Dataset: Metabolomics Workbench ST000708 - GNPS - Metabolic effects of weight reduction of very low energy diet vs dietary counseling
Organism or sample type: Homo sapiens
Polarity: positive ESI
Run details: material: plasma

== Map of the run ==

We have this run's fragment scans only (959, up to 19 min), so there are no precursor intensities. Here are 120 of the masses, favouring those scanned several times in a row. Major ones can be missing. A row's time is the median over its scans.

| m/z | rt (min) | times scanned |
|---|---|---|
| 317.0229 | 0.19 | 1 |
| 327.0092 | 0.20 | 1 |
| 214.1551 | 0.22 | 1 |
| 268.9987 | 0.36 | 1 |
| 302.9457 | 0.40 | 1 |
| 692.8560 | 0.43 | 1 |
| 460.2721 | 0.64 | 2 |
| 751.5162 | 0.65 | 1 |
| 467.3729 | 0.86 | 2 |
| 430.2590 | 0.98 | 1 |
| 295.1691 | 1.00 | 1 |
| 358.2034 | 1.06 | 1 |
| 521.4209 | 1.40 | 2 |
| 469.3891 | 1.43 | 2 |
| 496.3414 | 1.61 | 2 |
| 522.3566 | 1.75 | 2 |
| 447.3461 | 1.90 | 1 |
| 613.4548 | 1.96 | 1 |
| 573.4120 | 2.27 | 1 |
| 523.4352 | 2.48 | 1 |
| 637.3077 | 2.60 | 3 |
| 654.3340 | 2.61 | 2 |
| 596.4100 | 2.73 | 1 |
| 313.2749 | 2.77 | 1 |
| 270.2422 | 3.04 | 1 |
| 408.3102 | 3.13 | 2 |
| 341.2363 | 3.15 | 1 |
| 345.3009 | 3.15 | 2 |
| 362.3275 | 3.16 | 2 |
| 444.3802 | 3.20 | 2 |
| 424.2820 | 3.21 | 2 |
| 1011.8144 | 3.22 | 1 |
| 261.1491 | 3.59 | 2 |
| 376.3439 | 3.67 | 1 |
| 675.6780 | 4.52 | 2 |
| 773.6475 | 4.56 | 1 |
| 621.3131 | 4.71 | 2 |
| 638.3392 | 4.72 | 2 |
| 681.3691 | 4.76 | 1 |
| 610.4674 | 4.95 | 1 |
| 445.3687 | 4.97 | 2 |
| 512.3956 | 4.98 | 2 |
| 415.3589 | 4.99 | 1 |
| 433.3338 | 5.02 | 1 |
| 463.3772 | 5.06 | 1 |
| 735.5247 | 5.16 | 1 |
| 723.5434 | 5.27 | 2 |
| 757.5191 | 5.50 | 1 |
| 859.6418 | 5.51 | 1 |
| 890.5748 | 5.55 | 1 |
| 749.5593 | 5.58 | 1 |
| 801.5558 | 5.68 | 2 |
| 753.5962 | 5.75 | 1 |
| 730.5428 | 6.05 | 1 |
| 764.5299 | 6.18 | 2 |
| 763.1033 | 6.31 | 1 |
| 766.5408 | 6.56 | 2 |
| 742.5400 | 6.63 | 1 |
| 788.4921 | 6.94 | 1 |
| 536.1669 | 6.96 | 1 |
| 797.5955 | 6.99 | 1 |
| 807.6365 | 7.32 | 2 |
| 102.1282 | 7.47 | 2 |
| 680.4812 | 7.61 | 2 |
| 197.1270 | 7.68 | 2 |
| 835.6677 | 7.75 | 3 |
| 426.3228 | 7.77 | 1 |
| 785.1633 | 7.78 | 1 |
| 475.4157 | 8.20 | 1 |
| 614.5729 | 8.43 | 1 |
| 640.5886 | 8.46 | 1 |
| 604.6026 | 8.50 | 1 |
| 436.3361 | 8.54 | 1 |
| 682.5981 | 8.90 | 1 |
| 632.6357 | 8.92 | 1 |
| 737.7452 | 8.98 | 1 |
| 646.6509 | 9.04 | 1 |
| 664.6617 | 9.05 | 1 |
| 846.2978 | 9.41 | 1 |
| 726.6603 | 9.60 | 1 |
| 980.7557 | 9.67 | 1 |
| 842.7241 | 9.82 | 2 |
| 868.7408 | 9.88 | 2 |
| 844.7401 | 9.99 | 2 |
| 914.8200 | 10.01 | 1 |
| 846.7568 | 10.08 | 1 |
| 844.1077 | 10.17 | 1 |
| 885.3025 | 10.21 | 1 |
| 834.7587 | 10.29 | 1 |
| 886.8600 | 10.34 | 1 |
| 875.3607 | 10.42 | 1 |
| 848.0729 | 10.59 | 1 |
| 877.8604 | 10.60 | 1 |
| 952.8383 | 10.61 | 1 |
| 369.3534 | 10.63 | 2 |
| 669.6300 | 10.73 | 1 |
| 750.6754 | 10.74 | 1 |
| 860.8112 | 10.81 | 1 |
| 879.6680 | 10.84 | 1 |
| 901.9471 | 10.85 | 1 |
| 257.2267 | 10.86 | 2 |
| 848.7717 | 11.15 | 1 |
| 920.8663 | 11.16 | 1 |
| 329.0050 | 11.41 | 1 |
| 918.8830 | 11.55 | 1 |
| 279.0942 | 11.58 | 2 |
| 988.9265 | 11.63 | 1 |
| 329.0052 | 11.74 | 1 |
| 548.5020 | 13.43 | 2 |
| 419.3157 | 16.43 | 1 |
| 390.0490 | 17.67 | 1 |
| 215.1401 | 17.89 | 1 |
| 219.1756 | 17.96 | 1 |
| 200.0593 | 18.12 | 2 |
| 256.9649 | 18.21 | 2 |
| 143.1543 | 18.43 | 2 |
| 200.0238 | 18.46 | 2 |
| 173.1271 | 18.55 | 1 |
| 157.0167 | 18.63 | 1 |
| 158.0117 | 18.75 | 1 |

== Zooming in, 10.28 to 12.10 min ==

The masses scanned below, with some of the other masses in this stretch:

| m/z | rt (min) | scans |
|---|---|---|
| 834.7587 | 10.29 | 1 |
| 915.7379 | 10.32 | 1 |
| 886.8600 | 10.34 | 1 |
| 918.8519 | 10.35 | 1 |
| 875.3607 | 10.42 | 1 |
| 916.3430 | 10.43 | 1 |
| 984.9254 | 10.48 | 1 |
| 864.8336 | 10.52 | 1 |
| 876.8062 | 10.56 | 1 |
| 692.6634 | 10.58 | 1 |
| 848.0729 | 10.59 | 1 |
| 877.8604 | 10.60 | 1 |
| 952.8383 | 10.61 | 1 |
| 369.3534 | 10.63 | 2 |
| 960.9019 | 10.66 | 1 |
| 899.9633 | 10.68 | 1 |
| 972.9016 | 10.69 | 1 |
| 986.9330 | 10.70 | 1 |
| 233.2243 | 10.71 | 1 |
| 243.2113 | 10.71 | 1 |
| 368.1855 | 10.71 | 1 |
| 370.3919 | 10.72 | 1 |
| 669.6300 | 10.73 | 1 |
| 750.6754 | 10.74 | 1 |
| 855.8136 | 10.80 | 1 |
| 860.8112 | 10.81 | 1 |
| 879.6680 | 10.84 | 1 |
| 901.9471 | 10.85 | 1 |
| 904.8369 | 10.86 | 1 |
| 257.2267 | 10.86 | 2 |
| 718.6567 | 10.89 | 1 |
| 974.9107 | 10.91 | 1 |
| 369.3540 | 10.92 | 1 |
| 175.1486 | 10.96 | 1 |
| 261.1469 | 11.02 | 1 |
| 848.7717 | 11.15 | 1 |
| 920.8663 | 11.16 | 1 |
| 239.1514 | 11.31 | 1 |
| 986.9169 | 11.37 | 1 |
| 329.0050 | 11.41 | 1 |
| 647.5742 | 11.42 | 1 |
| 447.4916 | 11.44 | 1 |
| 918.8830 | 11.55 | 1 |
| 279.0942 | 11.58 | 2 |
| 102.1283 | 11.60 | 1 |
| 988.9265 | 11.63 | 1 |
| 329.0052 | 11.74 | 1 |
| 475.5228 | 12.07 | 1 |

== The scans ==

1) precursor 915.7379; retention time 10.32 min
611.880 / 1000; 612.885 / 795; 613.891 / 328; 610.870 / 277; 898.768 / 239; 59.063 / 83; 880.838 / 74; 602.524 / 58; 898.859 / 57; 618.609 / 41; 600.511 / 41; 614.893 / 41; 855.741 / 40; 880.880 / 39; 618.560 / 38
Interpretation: Composition C58H100NaO6+; not identified further. Another ion of the same compound would help confirm this.

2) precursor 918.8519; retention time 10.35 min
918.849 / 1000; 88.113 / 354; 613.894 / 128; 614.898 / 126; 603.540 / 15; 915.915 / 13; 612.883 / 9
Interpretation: Tentative composition C58H112NO6+. Confidence 0.64.
Assigned peaks: 603.540: C39H71O4+ | 918.849: precursor

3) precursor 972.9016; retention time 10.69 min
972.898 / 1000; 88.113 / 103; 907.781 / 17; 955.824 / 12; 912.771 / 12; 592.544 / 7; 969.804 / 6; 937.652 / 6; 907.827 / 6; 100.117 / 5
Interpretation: Tentative composition C62H118NO6+. Confidence 0.59.

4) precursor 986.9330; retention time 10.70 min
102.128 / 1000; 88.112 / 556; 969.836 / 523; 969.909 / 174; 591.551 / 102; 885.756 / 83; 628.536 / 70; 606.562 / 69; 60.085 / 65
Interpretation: Losses from the precursor: NH3 to 969.909. Low-mass fragments fit 102.128 C6H16N+, 88.112 C5H14N+.

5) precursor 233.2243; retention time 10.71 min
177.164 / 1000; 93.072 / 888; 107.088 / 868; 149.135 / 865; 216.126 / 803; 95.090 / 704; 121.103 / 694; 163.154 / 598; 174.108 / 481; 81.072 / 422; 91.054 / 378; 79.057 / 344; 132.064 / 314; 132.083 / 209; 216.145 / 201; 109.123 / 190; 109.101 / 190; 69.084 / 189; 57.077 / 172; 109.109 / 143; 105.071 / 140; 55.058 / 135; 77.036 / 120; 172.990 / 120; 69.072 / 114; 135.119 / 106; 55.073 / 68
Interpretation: Low-mass fragments fit 109.101 C8H13+.

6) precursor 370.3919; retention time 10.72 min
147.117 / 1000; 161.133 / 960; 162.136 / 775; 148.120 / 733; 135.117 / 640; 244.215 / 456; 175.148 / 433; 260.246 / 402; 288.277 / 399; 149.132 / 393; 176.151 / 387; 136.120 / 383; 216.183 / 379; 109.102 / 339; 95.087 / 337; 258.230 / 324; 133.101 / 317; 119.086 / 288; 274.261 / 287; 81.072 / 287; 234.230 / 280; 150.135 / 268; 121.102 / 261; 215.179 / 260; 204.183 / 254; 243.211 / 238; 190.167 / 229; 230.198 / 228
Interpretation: Low-mass fragments fit 161.133 C12H17+, 147.117 C11H15+, 135.117 C10H15+, 133.101 C10H13+, 121.102 C9H13+, 119.086 C9H11+, 109.102 C8H13+, 95.087 C7H11+.

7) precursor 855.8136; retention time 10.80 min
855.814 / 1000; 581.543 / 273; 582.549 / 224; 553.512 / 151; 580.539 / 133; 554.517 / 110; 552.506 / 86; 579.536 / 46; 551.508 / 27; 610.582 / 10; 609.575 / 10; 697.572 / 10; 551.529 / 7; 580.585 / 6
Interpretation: Tentative composition C52H107N2O6+. Another ion of the same compound would help confirm this. Confidence 0.54.
Assigned peaks: 554.517: C34H68NO4+ | 582.549: C36H72NO4+ | 855.814: precursor

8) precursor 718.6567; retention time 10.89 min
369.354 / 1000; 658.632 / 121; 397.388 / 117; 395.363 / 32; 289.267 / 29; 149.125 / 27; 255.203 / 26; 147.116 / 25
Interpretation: A weak lead: CE 22:4, C49H80O2, [M+NH4]+. This scan alone may not settle the call. Confidence 0.60.
Assigned peaks: 369.354: C27H45+ | 658.632: C47H80N+ loss of C2H4O2

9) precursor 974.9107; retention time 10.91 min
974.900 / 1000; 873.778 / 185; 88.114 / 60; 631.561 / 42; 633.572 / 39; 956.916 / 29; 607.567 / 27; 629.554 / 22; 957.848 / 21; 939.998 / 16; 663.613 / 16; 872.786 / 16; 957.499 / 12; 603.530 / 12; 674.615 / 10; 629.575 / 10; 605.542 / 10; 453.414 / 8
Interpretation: Tentative composition C62H120NO6+.

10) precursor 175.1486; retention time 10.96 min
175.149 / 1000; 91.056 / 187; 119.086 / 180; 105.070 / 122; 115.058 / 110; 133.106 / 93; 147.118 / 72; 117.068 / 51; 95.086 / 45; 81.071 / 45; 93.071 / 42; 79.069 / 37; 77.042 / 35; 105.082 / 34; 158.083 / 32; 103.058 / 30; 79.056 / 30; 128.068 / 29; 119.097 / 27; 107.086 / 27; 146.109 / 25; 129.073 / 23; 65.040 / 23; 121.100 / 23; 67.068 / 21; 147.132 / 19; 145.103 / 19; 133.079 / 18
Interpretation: Composition C13H19+; not identified further. This scan alone may not settle the call. Confidence 0.98.
Assigned peaks: 65.040: C5H5+ | 81.071: C6H9+ loss of C7H10 | 91.056: C7H7+ loss of C6H12 | 95.086: C7H11+ loss of C6H8 | 105.070: C8H9+ loss of C5H10 | 107.086: C8H11+ loss of C5H8 | 119.086: C9H11+ loss of C4H8 | 121.100: C9H13+ loss of C4H6 | 146.109: C11H14+• | 147.118: C11H15+ loss of C2H4 | 175.149: precursor

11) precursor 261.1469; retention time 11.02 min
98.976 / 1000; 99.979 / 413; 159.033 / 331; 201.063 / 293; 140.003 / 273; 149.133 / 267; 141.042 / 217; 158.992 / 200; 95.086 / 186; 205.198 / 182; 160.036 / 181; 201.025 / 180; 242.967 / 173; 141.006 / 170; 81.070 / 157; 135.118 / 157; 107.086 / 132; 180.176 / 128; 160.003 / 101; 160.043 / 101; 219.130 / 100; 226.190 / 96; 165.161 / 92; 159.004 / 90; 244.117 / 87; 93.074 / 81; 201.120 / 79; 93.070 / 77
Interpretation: Low-mass fragments fit 149.133 C11H17+, 135.118 C10H15+, 107.086 C8H11+, 95.086 C7H11+, 93.070 C7H9+, 81.070 C6H9+.

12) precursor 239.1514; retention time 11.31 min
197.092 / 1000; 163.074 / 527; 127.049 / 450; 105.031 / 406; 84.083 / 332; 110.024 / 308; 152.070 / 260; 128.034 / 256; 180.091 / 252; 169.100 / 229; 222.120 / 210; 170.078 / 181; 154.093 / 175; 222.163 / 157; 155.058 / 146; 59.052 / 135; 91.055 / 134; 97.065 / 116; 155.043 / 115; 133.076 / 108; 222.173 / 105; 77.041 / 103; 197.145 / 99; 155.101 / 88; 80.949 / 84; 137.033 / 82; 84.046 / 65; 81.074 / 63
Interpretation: Low-mass fragments fit 110.024 C5H4NO2+, 91.055 C7H7+.

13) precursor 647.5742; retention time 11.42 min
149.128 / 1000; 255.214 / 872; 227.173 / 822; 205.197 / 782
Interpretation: Tentative composition C40H75N2O4+. Confidence 0.55.
Assigned peaks: 149.128: C6H17N2O2+ | 205.197: C15H25+

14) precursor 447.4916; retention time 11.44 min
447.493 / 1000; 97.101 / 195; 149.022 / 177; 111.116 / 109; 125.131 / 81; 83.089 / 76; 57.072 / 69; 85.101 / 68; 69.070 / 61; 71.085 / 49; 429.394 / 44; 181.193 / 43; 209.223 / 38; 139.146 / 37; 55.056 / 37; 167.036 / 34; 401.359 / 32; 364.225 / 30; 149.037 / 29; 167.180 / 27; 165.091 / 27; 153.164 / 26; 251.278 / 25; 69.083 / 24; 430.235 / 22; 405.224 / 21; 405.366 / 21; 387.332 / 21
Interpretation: Low-mass fragments fit 167.180 C12H23+, 153.164 C11H21+, 111.116 C8H15+, 97.101 C7H13+, 85.101 C6H13+, 71.085 C5H11+, 69.070 C5H9+, 55.056 C4H7+.

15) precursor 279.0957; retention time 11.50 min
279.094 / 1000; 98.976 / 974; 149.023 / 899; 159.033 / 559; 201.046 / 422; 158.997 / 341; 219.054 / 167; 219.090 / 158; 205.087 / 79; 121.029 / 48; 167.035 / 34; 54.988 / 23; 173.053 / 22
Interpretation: Composition C18H16OP+; not identified further. Some main peaks are unassigned, so the spectrum may be mixed.

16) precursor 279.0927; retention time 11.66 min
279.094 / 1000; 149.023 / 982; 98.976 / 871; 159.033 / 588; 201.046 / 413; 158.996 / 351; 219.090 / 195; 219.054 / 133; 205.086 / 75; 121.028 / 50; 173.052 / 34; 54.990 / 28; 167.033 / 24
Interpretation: Likely metal adduct ion. Confidence 0.56.

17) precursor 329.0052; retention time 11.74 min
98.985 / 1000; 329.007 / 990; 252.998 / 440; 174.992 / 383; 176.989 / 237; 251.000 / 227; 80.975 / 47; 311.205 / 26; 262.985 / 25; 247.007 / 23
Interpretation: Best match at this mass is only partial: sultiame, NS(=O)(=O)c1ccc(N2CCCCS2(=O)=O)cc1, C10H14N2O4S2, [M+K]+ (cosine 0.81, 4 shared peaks). Candidate ion formulas, none certain: C6H11N4O8P2+ 0.15.

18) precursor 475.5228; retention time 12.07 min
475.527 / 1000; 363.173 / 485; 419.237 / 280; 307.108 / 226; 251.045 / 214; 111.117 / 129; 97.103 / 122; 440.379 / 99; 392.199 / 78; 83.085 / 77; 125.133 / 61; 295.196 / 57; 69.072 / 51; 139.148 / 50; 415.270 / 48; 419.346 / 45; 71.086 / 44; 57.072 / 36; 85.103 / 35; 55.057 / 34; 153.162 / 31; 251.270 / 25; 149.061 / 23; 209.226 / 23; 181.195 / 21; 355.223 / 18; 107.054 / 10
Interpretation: Low-mass fragments fit 139.148 C10H19+, 125.133 C9H17+, 111.117 C8H15+, 97.103 C7H13+, 83.085 C6H11+, 71.086 C5H11+.

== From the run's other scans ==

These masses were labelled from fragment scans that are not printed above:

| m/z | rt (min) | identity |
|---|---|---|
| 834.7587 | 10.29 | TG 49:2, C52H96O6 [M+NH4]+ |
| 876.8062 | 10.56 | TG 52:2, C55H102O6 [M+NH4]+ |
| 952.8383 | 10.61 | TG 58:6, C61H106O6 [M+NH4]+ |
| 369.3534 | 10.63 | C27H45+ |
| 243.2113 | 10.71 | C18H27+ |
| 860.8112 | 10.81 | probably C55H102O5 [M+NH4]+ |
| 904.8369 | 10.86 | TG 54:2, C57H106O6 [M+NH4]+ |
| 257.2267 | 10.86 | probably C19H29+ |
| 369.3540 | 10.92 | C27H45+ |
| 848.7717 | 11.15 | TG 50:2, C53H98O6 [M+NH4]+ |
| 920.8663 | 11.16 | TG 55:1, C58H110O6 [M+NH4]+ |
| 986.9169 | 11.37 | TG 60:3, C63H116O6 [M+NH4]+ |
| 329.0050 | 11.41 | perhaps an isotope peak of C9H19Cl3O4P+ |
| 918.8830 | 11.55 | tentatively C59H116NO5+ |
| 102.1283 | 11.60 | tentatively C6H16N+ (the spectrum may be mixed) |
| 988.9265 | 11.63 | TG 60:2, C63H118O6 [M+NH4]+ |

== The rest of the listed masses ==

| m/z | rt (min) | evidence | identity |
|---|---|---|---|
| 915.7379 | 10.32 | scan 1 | probably C58H100NaO6+ |
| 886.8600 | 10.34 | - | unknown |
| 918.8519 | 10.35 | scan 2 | tentatively C58H112NO6+ |
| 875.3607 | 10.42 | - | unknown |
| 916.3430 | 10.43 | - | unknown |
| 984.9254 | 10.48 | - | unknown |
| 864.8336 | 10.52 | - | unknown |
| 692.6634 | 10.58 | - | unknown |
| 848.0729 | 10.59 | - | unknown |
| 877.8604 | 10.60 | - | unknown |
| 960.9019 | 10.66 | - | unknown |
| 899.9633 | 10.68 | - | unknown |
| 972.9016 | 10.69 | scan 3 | tentatively C62H118NO6+ |
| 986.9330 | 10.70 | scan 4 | unknown |
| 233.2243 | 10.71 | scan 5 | unknown |
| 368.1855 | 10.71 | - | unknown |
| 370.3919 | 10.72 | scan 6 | unknown |
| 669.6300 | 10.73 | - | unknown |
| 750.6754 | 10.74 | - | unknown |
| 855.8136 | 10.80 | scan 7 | tentatively C52H107N2O6+ |
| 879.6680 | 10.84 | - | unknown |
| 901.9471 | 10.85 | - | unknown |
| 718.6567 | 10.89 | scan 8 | tentatively CE 22:4, C49H80O2 [M+NH4]+ |
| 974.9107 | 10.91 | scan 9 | tentatively C62H120NO6+ |
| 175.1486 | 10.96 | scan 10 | probably C13H19+ |
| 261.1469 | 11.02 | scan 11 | unknown |
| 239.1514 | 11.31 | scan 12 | unknown |
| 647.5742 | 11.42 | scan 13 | tentatively C40H75N2O4+ |
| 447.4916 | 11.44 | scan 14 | unknown |
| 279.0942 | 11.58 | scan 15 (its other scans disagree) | probably C18H16OP+ (the spectrum may be mixed) |
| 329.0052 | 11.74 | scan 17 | unknown |
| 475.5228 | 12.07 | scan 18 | unknown |